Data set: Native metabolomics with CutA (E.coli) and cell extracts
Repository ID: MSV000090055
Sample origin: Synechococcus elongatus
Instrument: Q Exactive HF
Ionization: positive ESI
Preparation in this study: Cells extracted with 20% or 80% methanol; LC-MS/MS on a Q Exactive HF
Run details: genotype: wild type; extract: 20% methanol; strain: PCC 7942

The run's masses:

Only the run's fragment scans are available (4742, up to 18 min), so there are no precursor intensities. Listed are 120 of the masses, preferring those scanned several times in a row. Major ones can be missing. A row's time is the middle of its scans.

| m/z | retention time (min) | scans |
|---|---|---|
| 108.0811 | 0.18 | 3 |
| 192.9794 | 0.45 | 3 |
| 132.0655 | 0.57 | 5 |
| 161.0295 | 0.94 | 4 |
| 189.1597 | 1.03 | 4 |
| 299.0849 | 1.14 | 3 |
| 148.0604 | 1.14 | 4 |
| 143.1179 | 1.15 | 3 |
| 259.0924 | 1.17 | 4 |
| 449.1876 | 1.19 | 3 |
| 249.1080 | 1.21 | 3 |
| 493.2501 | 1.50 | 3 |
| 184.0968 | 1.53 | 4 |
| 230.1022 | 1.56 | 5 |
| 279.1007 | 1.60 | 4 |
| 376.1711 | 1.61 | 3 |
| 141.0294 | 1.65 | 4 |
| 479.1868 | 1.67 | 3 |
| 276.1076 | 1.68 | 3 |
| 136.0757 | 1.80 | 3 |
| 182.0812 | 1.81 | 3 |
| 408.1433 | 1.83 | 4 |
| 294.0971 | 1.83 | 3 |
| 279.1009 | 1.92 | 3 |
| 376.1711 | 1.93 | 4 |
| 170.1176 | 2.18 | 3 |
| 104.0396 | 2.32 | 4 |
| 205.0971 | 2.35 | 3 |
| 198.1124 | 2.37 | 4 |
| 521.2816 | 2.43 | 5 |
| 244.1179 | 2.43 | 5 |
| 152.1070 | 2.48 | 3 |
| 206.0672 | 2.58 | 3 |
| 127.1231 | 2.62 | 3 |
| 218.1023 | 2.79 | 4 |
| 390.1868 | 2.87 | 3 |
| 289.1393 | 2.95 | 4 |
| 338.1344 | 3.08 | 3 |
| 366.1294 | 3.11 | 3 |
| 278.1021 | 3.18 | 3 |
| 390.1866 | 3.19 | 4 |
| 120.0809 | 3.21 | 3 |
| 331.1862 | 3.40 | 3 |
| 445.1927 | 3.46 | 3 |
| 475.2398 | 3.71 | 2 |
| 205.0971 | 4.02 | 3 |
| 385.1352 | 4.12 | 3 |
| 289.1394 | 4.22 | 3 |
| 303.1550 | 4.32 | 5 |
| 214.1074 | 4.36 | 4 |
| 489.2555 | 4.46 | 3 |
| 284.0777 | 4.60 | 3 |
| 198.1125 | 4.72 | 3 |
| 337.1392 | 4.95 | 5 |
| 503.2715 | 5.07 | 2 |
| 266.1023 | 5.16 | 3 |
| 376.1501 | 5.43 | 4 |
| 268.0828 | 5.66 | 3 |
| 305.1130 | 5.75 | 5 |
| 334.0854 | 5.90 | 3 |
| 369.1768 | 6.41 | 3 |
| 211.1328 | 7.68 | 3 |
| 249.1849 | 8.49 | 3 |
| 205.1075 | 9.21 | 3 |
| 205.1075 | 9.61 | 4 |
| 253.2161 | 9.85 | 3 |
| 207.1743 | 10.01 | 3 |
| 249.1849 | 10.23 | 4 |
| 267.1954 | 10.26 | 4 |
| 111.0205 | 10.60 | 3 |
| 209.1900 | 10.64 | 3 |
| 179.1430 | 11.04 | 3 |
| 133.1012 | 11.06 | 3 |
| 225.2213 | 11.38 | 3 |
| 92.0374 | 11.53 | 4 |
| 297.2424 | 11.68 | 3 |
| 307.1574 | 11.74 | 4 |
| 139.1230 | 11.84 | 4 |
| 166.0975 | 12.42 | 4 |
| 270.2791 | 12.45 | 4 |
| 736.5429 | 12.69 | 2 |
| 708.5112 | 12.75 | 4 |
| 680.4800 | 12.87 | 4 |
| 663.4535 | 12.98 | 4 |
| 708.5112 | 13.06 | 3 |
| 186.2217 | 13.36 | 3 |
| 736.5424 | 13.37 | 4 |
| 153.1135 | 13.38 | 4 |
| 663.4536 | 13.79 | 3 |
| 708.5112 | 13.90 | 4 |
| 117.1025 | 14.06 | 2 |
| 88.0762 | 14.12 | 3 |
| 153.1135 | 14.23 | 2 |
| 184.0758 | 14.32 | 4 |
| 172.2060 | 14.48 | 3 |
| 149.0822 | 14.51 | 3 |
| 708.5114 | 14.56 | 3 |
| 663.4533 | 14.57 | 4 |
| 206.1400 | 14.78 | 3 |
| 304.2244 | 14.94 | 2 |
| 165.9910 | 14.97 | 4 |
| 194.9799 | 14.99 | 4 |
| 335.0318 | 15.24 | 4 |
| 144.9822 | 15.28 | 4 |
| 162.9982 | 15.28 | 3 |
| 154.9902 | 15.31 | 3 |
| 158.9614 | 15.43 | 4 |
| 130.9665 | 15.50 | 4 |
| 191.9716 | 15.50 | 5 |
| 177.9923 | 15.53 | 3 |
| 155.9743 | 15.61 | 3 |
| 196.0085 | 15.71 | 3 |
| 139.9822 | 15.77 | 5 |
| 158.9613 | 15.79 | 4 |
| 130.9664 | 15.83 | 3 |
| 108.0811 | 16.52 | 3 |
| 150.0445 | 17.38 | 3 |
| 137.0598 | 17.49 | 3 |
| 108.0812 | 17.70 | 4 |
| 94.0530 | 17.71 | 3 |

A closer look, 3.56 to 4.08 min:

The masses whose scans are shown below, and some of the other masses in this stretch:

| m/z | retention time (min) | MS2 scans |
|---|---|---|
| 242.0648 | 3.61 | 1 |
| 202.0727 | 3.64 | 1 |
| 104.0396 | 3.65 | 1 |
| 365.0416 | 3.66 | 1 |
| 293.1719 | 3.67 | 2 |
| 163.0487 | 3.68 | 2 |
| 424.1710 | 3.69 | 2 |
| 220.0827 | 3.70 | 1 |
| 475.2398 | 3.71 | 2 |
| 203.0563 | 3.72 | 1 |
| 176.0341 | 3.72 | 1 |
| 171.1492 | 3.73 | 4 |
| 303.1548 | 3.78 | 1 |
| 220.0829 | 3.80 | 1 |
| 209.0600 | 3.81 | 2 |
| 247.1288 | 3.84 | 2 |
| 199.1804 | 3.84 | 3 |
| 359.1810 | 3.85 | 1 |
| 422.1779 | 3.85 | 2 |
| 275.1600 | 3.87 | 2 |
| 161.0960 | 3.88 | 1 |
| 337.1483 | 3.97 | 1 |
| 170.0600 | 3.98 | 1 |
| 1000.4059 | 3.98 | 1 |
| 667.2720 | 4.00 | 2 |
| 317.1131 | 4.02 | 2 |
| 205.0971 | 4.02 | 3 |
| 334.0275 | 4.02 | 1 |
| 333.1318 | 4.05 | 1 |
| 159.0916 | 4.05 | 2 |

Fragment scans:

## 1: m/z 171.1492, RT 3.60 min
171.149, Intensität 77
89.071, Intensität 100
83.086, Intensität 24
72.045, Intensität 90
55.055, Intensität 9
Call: Ion C9H19N2O+, likely [M+H]+ of C9H18N2O; structure open.
Structure candidates for C9H18N2O [M+H]+, most likely first:
3-Cyclohexyl-1,1-dimethylurea, CN(C)C(=O)NC1CCCCC1 (0.28)
not listed (0.72)
Peak formulas, by exact mass:
m/z 55.055 C4H7+
m/z 72.045 C3H6NO+ (loss of C6H13N)
m/z 83.086 C6H11+ (loss of C3H8N2O)
m/z 89.071 C3H9N2O+ (loss of C6H10)
m/z 171.149 precursor

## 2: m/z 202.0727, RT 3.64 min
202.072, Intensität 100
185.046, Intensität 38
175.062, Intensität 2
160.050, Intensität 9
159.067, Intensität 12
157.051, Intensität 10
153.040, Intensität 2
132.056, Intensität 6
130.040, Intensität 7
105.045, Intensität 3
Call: Composition C9H8N5O+; not identified further.
Peak formulas, by exact mass:
m/z 105.045 C6H5N2+ (loss of C3H3N3O)
m/z 130.040 C7H4N3+ (loss of C2H4N2O)
m/z 132.056 C7H6N3+ (loss of C2H2N2O)
m/z 157.051 C8H5N4+ (loss of CH3NO)
m/z 159.067 C8H7N4+ (loss of HNCO)
m/z 160.050 C8H6N3O+ (loss of CH2N2)
m/z 175.062 C8H7N4O+ (loss of HCN)
m/z 185.046 C9H5N4O+ (loss of NH3)
m/z 202.072 precursor

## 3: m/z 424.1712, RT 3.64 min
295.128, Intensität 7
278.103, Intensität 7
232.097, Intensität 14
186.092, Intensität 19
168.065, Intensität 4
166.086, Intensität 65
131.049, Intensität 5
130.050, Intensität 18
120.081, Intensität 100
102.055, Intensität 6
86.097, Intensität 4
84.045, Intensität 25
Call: Ion C19H26N3O8+, likely [M+H]+ of C19H25N3O8; structure open. Class: Carboxylic acids and derivatives.
Structure candidates for C19H25N3O8 [M+H]+, most likely first:
NC(CCC(=O)NC(CCC(=O)NC(Cc1ccccc1)C(=O)O)C(=O)O)C(=O)O (in silico) (0.17)
NC(CCC(=O)NC(CCC(=O)O)C(=O)NC(Cc1ccccc1)C(=O)O)C(=O)O (in silico) (0.03)
not listed (0.80)
Peak formulas, by exact mass:
m/z 84.045 C4H6NO+
m/z 86.097 C5H12N+
m/z 102.055 C4H8NO2+
m/z 120.081 C8H10N+
m/z 130.050 C5H8NO3+
m/z 131.049 C9H7O+
m/z 166.086 C9H12NO2+
m/z 168.065 C8H10NO3+
m/z 186.092 C12H12NO+
m/z 232.097 C13H14NO3+
m/z 278.103 C14H16NO5+

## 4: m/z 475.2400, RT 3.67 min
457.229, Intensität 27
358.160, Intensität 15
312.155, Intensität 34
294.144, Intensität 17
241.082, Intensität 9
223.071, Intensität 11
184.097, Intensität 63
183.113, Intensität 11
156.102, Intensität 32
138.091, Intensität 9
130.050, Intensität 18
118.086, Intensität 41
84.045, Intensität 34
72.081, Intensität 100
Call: Ion C20H35N4O9+, likely [M+H]+ of C20H34N4O9; structure open. Class: Carboxylic acids and derivatives.
Structure candidates for C20H34N4O9 [M+H]+, most likely first:
CC(C)C(NC(=O)CCC(N)C(=O)NC(CCC(=O)NC(C(=O)O)C(C)C)C(=O)O)C(=O)O (in silico) (0.15)
not listed (0.85)
Peak formulas, by exact mass:
m/z 72.081 C4H10N+
m/z 84.045 C4H6NO+
m/z 118.086 C5H12NO2+
m/z 130.050 C5H8NO3+
m/z 138.091 C8H12NO+
m/z 156.102 C8H14NO2+
m/z 183.113 C9H15N2O2+
m/z 184.097 C9H14NO3+
m/z 223.071 C10H11N2O4+
m/z 241.082 C10H13N2O5+
m/z 312.155 C14H22N3O5+
m/z 457.229 C20H33N4O8+ (loss of H2O)

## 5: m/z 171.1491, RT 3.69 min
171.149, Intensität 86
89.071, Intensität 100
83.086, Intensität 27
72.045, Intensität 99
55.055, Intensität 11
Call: Ion C9H19N2O+, likely [M+H]+ of C9H18N2O; structure open.
Structure candidates for C9H18N2O [M+H]+, most likely first:
3-Cyclohexyl-1,1-dimethylurea, CN(C)C(=O)NC1CCCCC1 (0.28)
not listed (0.72)
Peak formulas, by exact mass:
m/z 55.055 C4H7+
m/z 72.045 C3H6NO+ (loss of C6H13N)
m/z 83.086 C6H11+ (loss of C3H8N2O)
m/z 89.071 C3H9N2O+ (loss of C6H10)
m/z 171.149 precursor

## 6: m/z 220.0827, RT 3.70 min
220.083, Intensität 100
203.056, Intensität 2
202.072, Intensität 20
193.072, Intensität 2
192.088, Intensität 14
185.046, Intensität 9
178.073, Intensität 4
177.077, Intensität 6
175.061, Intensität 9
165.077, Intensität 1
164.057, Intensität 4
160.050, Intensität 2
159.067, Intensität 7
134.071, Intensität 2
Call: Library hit: CCC(=O)c1cnc2[nH]c(N)nc(=O)c2n1; C9H9N5O2; [M+H]+.
Peak formulas, by exact mass:
m/z 134.071 C7H8N3+ (loss of C2H2N2O2)
m/z 159.067 C8H7N4+ (loss of CH3NO2)
m/z 160.050 C8H6N3O+ (loss of CH4N2O)
m/z 164.057 C6H6N5O+ from *c1cnc2[nH]c(N)nc(=O)c2n1
m/z 165.077 C7H9N4O+ (loss of C2HNO)
m/z 175.061 C8H7N4O+ (loss of CH3NO)
m/z 177.077 C8H9N4O+ (loss of HNCO)
m/z 178.073 C7H8N5O+ (loss of C2H2O)
m/z 185.046 C9H5N4O+ (loss of H2O + NH3)
m/z 192.088 C8H10N5O+ (loss of CO)
m/z 193.072 C8H9N4O2+ (loss of HCN)
m/z 202.072 C9H8N5O+ (loss of H2O)
m/z 203.056 C9H7N4O2+ (loss of NH3)
m/z 220.083 precursor

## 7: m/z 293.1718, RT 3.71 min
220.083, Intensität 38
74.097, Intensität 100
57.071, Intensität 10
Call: Formula candidates: C13H29N2OS2+ 0.46. Low-mass fragments fit 74.097 C4H12N+.

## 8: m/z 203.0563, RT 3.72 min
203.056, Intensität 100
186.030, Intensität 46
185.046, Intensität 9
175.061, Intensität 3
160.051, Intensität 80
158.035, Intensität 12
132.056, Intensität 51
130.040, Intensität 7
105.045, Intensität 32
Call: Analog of 6-propionylpteridine-2,4(1H,3H)-dione (CCC(=O)c1cnc2[nH]c(=O)[nH]c(=O)c2n1); mass difference -18.0106, -H2O. That gives C9H7N4O2+. The formula is firmer than the structure.
Peak formulas, by exact mass:
m/z 105.045 C6H5N2+ (loss of C3H2N2O2)
m/z 130.040 C7H4N3+ (loss of C2H3NO2)
m/z 132.056 C7H6N3+ (loss of C2HNO2)
m/z 160.051 C8H6N3O+ (loss of HNCO)
m/z 175.061 C8H7N4O+ (loss of CO)
m/z 185.046 C9H5N4O+ (loss of H2O)
m/z 203.056 precursor

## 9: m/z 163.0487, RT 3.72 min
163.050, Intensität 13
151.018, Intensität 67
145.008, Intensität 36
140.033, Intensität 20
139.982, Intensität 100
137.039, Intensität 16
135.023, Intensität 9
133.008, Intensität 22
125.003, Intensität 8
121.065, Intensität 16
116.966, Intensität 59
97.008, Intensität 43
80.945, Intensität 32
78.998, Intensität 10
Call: Unassigned.

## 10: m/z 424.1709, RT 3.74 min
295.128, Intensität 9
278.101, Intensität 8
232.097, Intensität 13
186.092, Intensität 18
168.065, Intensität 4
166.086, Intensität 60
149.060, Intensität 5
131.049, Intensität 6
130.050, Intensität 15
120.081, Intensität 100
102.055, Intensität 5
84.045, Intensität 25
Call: Ion C19H26N3O8+, likely [M+H]+ of C19H25N3O8; structure open. Class: Carboxylic acids and derivatives.
Structure candidates for C19H25N3O8 [M+H]+, most likely first:
NC(CCC(=O)NC(CCC(=O)NC(Cc1ccccc1)C(=O)O)C(=O)O)C(=O)O (in silico) (0.17)
NC(CCC(=O)NC(CCC(=O)O)C(=O)NC(Cc1ccccc1)C(=O)O)C(=O)O (in silico) (0.03)
not listed (0.80)
Peak formulas, by exact mass:
m/z 84.045 C4H6NO+
m/z 102.055 C4H8NO2+
m/z 120.081 C8H10N+
m/z 130.050 C5H8NO3+
m/z 131.049 C9H7O+
m/z 149.060 C9H9O2+
m/z 166.086 C9H12NO2+
m/z 168.065 C8H10NO3+
m/z 186.092 C12H12NO+
m/z 232.097 C13H14NO3+

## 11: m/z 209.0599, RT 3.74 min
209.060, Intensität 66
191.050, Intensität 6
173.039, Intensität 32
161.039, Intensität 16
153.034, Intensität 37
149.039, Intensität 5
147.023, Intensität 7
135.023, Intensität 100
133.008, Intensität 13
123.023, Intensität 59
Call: Level 4: C14H9O2+.

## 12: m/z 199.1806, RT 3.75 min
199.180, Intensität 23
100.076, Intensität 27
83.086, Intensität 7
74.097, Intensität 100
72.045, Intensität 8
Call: Ion C11H23N2O+, likely [M+H]+ of C11H22N2O; structure open. Class: Organic carbonic acids and derivatives.
Structure candidates for C11H22N2O [M+H]+, most likely first:
3-cyclohexyl-1,1-diethylurea, CCN(CC)C(=O)NC1CCCCC1 (0.20)
not listed (0.80)
Peak formulas, by exact mass:
m/z 72.045 C3H6NO+
m/z 74.097 C4H12N+
m/z 83.086 C6H11+
m/z 100.076 C5H10NO+ (loss of C6H13N)
m/z 199.180 precursor

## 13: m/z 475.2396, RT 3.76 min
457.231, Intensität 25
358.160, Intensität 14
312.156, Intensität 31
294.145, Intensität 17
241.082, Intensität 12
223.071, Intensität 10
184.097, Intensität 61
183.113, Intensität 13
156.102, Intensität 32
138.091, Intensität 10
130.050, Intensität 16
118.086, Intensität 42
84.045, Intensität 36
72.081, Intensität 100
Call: Ion C20H35N4O9+, likely [M+H]+ of C20H34N4O9; structure open. Class: Carboxylic acids and derivatives.
Structure candidates for C20H34N4O9 [M+H]+, most likely first:
CC(C)C(NC(=O)CCC(N)C(=O)NC(CCC(=O)NC(C(=O)O)C(C)C)C(=O)O)C(=O)O (in silico) (0.15)
not listed (0.85)
Peak formulas, by exact mass:
m/z 72.081 C4H10N+
m/z 84.045 C4H6NO+
m/z 118.086 C5H12NO2+
m/z 130.050 C5H8NO3+
m/z 138.091 C8H12NO+
m/z 156.102 C8H14NO2+
m/z 183.113 C9H15N2O2+
m/z 184.097 C9H14NO3+
m/z 223.071 C10H11N2O4+
m/z 241.082 C10H13N2O5+
m/z 294.145 C14H20N3O4+
m/z 312.156 C14H22N3O5+
m/z 457.231 C20H33N4O8+ (loss of H2O)

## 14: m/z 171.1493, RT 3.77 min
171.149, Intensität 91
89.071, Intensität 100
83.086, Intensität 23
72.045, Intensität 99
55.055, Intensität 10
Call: Ion C9H19N2O+, likely [M+H]+ of C9H18N2O; structure open.
Structure candidates for C9H18N2O [M+H]+, most likely first:
3-Cyclohexyl-1,1-dimethylurea, CN(C)C(=O)NC1CCCCC1 (0.28)
not listed (0.72)
Peak formulas, by exact mass:
m/z 55.055 C4H7+
m/z 72.045 C3H6NO+ (loss of C6H13N)
m/z 83.086 C6H11+ (loss of C3H8N2O)
m/z 89.071 C3H9N2O+ (loss of C6H10)
m/z 171.149 precursor

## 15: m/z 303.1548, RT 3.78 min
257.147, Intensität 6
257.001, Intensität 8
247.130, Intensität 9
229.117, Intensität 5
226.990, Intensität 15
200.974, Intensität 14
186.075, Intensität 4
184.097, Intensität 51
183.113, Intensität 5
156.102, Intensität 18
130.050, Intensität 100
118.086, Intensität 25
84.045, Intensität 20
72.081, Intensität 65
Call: Ion C13H23N2O6+, likely [M+H]+ of C13H22N2O6; structure open. Class: Carboxylic acids and derivatives.
Structure candidates for C13H22N2O6 [M+H]+, most likely first:
CCC(=O)NC(CCC(=O)NC(C(=O)O)C(C)C)C(=O)O (in silico) (0.19)
CCCC(NC(=O)CCC(NC(=O)CC)C(=O)O)C(=O)O (in silico) (0.03)
not listed (0.78)
Peak formulas, by exact mass:
m/z 72.081 C4H10N+
m/z 84.045 C4H6NO+
m/z 118.086 C5H12NO2+
m/z 130.050 C5H8NO3+
m/z 156.102 C8H14NO2+
m/z 183.113 C9H15N2O2+
m/z 184.097 C9H14NO3+
m/z 247.130 C10H19N2O5+ (loss of C3H4O)

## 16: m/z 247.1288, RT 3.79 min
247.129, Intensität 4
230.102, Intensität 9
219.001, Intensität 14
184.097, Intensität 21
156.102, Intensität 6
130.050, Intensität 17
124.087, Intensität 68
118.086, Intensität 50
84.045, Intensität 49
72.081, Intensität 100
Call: Ion C10H19N2O5+, likely [M+H]+ of C10H18N2O5; structure open. Class: Carboxylic acids and derivatives.
Structure candidates for C10H18N2O5 [M+H]+, most likely first:
gamma-glutamylvaline, CC(C)C(NC(=O)CCC(N)C(=O)O)C(=O)O (0.28)
2-amino-5-[[(1S)-1-carboxybutyl]amino]-5-oxopentanoic acid, CCCC(NC(=O)CCC(N)C(=O)O)C(=O)O (0.08)
H-glu-val-oh, CC(C)C(NC(=O)C(N)CCC(=O)O)C(=O)O (0.04)
not listed (0.60)
Peak formulas, by exact mass:
m/z 72.081 C4H10N+
m/z 84.045 C4H6NO+
m/z 118.086 C5H12NO2+
m/z 130.050 C5H8NO3+
m/z 156.102 C8H14NO2+ (loss of C2H5NO3)
m/z 184.097 C9H14NO3+ (loss of CH5NO2)
m/z 230.102 C10H16NO5+ (loss of NH3)
m/z 247.129 precursor

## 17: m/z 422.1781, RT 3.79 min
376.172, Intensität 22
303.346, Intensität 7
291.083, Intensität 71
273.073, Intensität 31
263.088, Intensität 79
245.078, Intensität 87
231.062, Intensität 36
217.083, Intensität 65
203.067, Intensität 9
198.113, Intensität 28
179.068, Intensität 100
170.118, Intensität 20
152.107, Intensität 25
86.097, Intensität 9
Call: Neutral losses: CH2O2 to 376.172. Low-mass fragments fit 170.118 C9H16NO2+, 152.107 C9H14NO+, 86.097 C5H12N+.

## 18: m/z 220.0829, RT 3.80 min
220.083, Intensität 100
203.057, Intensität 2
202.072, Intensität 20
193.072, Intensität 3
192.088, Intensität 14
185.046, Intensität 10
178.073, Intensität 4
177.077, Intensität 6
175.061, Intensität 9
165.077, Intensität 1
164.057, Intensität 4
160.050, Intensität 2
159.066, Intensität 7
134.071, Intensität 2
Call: Level 2: C9H9N5O2 | [M+H]+ | CCC(=O)c1cnc2[nH]c(N)nc(=O)c2n1 Regioisomers cannot be ruled out by MS2.
Peak formulas, by exact mass:
m/z 134.071 C7H8N3+ (loss of C2H2N2O2)
m/z 159.066 C8H7N4+ (loss of CH3NO2)
m/z 160.050 C8H6N3O+ (loss of CH4N2O)
m/z 164.057 C6H6N5O+ from *c1cnc2[nH]c(N)nc(=O)c2n1
m/z 165.077 C7H9N4O+ (loss of C2HNO)
m/z 175.061 C8H7N4O+ (loss of CH3NO)
m/z 177.077 C8H9N4O+ (loss of HNCO)
m/z 178.073 C7H8N5O+ (loss of C2H2O)
m/z 185.046 C9H5N4O+ (loss of H2O + NH3)
m/z 192.088 C8H10N5O+ (loss of CO)
m/z 193.072 C8H9N4O2+ (loss of HCN)
m/z 202.072 C9H8N5O+ (loss of H2O)
m/z 203.057 C9H7N4O2+ (loss of NH3)
m/z 220.083 precursor

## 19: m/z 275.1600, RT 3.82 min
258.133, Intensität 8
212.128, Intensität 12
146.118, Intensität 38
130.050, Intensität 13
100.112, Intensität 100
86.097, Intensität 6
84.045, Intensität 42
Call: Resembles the [M+H]+ spectrum of gamma-Glutamylleucine (CC(C)CC(NC(=O)CCC(N)C(=O)O)C(=O)O, m/z 261.1445); the precursor differs by +CH2. Likely C12H22N2O5, observed as [M+H]+. Suggests one more CH2 (methylated form or homolog).
Peak formulas, by exact mass:
m/z 84.045 C4H6NO+
m/z 86.097 C5H12N+
m/z 100.112 C6H14N+
m/z 130.050 C5H8NO3+
m/z 146.118 C7H16NO2+
m/z 212.128 C11H18NO3+ (loss of CH5NO2)
m/z 258.133 C12H20NO5+ (loss of NH3)

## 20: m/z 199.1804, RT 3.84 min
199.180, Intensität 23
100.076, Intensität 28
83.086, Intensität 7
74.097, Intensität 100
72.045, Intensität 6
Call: Ion C11H23N2O+, likely [M+H]+ of C11H22N2O; structure open. Class: Organic carbonic acids and derivatives.
Structure candidates for C11H22N2O [M+H]+, most likely first:
3-cyclohexyl-1,1-diethylurea, CCN(CC)C(=O)NC1CCCCC1 (0.20)
not listed (0.80)
Peak formulas, by exact mass:
m/z 72.045 C3H6NO+
m/z 74.097 C4H12N+
m/z 83.086 C6H11+
m/z 100.076 C5H10NO+ (loss of C6H13N)
m/z 199.180 precursor

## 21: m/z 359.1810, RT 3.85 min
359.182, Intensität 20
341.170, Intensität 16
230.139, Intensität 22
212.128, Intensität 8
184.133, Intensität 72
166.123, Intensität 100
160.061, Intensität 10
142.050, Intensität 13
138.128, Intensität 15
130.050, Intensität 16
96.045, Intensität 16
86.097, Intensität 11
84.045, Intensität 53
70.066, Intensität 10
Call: Ion C16H27N2O7+, likely [M+H]+ of C16H26N2O7; structure open. Class: Carboxylic acids and derivatives.
Peak formulas, by exact mass:
m/z 70.066 C4H8N+
m/z 84.045 C4H6NO+
m/z 86.097 C5H12N+
m/z 96.045 C5H6NO+
m/z 130.050 C5H8NO3+
m/z 138.128 C9H16N+
m/z 142.050 C6H8NO3+
m/z 160.061 C6H10NO4+
m/z 166.123 C10H16NO+
m/z 184.133 C10H18NO2+
m/z 212.128 C11H18NO3+
m/z 230.139 C11H20NO4+
m/z 341.170 C16H25N2O6+ (loss of H2O)
m/z 359.182 precursor

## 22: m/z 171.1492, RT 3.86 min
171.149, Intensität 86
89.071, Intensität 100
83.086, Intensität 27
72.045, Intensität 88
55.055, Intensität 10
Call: Ion C9H19N2O+, likely [M+H]+ of C9H18N2O; structure open.
Structure candidates for C9H18N2O [M+H]+, most likely first:
3-Cyclohexyl-1,1-dimethylurea, CN(C)C(=O)NC1CCCCC1 (0.28)
not listed (0.72)
Peak formulas, by exact mass:
m/z 55.055 C4H7+
m/z 72.045 C3H6NO+ (loss of C6H13N)
m/z 83.086 C6H11+ (loss of C3H8N2O)
m/z 89.071 C3H9N2O+ (loss of C6H10)
m/z 171.149 precursor

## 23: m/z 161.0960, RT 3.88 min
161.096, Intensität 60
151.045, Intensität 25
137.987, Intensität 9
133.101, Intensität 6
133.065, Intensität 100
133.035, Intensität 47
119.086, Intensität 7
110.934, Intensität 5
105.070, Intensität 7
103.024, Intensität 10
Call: Composition C11H13O+; not identified further.
Structure candidates, most likely first:
Ethyl 3-phenylpropionate, CCOC(=O)CCc1ccccc1 as [M+H-H2O]+ (0.32)
3-(4-ethylphenyl)propanoic Acid, CCc1ccc(CCC(=O)O)cc1 as [M+H-H2O]+ (0.04)
1-(4-ethylphenyl)prop-2-en-1-one, C=CC(=O)c1ccc(CC)cc1 as [M+H]+ (0.04)
not listed (0.60)
Peak formulas, by exact mass:
m/z 105.070 C8H9+ (loss of C3H4O)
m/z 119.086 C9H11+ (loss of C2H2O)
m/z 133.065 C9H9O+ (loss of C2H4)
m/z 133.101 C10H13+ (loss of CO)
m/z 161.096 precursor

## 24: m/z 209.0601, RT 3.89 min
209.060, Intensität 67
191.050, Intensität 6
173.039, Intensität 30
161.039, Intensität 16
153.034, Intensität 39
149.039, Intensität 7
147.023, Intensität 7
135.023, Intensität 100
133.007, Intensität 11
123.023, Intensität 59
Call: Precursor ion composition C14H9O2+; no structure assigned.

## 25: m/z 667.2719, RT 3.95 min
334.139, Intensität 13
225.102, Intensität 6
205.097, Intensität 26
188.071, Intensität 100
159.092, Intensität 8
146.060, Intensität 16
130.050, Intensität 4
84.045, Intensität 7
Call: Composition C32H39N6O10+; not identified further. Class: Carboxylic acids and derivatives.
Peak formulas, by exact mass:
m/z 84.045 C4H6NO+
m/z 130.050 C5H8NO3+
m/z 146.060 C9H8NO+
m/z 159.092 C10H11N2+
m/z 188.071 C11H10NO2+
m/z 205.097 C11H13N2O2+
m/z 225.102 C14H13N2O+
m/z 334.139 C16H20N3O5+

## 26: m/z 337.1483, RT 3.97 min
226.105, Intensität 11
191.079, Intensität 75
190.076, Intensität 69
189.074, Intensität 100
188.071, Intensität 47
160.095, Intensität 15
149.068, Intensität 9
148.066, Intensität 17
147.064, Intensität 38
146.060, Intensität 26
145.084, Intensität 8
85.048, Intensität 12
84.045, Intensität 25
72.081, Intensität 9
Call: Low-mass fragments fit 84.045 C4H6NO+. Commonly read as 84.045 (glutamate or glutamine fragment), though other structures fit.

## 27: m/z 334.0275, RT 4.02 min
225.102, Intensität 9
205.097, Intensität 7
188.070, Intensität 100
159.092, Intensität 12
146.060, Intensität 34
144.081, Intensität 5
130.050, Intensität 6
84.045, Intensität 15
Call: Formula candidates: C12H15Cl2N3O2P+ 0.15. Low-mass fragments fit 130.050 C5H8NO3+, 84.045 C4H6NO+. Commonly read as 84.045 (glutamate or glutamine fragment), though other structures fit.

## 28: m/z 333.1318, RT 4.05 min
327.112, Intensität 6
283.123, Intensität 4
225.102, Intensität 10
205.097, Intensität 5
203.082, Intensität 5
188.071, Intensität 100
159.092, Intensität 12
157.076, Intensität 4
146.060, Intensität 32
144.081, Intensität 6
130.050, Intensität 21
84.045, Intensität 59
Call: Low-mass fragments fit 159.092 C10H11N2+, 144.081 C10H10N+, 130.050 C5H8NO3+, 84.045 C4H6NO+. Commonly read as 84.045 (glutamate or glutamine fragment), though other structures fit.

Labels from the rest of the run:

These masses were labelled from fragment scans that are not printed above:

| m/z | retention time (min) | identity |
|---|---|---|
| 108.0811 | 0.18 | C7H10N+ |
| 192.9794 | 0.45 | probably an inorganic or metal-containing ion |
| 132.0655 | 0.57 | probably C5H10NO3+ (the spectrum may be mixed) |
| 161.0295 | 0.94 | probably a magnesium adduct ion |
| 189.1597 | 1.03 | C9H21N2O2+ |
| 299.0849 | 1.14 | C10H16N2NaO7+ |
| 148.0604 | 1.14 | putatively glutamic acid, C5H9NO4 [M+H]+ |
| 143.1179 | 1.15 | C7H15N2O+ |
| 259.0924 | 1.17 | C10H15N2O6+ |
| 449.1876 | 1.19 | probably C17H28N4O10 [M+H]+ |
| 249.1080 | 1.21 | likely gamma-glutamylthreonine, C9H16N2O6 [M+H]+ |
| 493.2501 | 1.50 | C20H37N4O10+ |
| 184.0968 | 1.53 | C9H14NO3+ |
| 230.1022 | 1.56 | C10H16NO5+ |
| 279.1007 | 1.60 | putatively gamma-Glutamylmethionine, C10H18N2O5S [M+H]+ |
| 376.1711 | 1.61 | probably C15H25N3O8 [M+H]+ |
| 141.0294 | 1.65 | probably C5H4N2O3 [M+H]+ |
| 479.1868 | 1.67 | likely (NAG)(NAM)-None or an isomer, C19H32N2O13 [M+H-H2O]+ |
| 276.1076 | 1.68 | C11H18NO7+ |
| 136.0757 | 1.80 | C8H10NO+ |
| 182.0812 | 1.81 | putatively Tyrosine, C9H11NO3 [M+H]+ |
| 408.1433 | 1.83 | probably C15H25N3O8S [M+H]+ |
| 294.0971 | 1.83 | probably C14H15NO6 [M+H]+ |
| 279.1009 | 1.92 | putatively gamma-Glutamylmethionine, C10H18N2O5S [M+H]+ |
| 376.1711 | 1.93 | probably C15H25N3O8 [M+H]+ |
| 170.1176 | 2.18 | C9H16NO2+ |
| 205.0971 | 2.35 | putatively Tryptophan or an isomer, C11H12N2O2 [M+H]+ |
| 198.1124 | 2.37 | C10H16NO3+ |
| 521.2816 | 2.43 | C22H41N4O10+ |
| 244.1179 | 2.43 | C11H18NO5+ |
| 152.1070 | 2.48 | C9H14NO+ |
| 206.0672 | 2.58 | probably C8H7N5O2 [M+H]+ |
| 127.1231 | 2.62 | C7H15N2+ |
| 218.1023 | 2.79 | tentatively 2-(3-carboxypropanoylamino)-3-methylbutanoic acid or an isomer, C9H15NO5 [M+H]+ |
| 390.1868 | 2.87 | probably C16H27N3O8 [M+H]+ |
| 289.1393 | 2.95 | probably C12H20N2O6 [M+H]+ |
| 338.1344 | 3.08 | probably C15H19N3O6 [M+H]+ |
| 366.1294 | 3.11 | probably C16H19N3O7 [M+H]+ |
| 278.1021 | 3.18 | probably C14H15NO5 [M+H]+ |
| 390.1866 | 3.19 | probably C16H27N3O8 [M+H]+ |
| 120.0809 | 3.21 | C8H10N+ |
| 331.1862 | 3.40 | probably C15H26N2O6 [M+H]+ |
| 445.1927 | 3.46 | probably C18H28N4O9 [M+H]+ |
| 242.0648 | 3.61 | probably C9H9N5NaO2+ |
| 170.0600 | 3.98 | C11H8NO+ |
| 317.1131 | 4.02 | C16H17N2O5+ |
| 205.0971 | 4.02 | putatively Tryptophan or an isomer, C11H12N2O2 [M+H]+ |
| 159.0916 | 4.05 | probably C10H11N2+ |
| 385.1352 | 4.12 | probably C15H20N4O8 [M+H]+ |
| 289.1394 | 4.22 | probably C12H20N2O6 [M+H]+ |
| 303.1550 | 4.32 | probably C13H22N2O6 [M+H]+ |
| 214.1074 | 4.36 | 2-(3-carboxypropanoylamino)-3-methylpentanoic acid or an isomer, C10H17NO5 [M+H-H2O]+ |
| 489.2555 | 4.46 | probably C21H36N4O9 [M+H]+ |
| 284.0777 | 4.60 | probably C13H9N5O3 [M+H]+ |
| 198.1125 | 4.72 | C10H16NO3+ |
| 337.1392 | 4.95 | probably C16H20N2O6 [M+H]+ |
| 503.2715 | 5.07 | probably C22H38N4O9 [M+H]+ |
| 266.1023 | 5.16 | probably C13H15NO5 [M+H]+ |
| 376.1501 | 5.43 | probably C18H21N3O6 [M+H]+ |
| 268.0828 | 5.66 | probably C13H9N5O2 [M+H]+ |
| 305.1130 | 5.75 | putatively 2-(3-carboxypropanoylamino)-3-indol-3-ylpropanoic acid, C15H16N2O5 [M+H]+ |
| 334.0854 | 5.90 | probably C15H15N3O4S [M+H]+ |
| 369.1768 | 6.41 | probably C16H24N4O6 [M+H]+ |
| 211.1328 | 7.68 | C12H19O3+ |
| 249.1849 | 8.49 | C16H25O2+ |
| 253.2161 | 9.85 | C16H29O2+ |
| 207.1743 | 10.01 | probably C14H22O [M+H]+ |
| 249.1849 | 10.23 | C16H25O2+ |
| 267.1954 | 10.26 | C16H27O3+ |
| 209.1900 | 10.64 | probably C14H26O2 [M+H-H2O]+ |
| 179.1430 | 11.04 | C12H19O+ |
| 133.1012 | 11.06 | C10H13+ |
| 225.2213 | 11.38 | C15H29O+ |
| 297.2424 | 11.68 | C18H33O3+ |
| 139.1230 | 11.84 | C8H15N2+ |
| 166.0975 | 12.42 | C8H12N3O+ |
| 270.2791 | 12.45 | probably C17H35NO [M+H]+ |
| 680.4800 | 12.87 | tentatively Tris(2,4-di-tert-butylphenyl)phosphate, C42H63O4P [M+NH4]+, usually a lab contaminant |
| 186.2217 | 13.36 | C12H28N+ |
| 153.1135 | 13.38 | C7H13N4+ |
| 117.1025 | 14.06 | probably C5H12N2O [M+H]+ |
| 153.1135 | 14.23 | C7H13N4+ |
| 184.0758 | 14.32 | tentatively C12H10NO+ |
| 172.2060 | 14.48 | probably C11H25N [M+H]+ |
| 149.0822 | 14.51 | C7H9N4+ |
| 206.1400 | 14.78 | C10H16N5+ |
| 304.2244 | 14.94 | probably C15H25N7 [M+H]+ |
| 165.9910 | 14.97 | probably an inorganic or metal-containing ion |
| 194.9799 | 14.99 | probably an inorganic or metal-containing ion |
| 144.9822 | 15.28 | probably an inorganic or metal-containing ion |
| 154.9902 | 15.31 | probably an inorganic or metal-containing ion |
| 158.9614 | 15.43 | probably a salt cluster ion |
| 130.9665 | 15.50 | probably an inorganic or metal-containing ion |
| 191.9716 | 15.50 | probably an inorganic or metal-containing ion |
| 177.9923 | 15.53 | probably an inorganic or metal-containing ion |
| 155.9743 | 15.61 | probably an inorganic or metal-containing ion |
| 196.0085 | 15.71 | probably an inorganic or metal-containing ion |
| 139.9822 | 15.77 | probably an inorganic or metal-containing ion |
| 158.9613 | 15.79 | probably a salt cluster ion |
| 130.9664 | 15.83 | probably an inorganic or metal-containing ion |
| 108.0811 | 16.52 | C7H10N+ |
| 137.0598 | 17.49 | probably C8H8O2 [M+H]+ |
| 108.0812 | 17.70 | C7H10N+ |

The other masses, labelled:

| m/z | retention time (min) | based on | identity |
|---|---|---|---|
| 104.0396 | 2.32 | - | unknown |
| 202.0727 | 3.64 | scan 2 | C9H8N5O+ |
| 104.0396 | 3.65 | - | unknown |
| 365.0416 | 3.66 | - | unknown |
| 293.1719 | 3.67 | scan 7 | unknown |
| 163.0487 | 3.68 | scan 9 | unknown |
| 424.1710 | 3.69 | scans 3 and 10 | probably C19H25N3O8 [M+H]+ |
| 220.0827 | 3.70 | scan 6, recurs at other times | putatively CCC(=O)c1cnc2[nH]c(N)nc(=O)c2n1, C9H9N5O2 [M+H]+ (perhaps background, or a peak's tail) |
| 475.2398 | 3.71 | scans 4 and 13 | probably C20H34N4O9 [M+H]+ |
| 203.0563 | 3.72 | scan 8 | C9H7N4O2+ |
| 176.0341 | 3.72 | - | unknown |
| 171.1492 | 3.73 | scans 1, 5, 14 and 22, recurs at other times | probably C9H18N2O [M+H]+ (perhaps background, or a peak's tail) |
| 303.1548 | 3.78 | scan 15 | probably C13H22N2O6 [M+H]+ |
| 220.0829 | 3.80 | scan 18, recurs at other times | putatively CCC(=O)c1cnc2[nH]c(N)nc(=O)c2n1, C9H9N5O2 [M+H]+ (perhaps background, or a peak's tail) |
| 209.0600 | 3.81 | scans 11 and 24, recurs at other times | C14H9O2+ (perhaps background, or a peak's tail) |
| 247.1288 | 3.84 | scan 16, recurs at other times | probably C10H18N2O5 [M+H]+ (perhaps background, or a peak's tail) |
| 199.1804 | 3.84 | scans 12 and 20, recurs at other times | probably C11H22N2O [M+H]+ (perhaps background, or a peak's tail) |
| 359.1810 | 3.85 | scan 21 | probably C16H26N2O7 [M+H]+ |
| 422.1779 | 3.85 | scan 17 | unknown |
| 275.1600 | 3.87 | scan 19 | probably C12H22N2O5 [M+H]+ |
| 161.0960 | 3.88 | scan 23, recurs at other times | C11H13O+ (perhaps background, or a peak's tail) |
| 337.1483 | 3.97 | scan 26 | unknown |
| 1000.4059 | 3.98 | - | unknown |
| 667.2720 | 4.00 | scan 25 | C32H39N6O10+ |
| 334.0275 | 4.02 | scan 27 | unknown |
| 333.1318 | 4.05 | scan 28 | unknown |
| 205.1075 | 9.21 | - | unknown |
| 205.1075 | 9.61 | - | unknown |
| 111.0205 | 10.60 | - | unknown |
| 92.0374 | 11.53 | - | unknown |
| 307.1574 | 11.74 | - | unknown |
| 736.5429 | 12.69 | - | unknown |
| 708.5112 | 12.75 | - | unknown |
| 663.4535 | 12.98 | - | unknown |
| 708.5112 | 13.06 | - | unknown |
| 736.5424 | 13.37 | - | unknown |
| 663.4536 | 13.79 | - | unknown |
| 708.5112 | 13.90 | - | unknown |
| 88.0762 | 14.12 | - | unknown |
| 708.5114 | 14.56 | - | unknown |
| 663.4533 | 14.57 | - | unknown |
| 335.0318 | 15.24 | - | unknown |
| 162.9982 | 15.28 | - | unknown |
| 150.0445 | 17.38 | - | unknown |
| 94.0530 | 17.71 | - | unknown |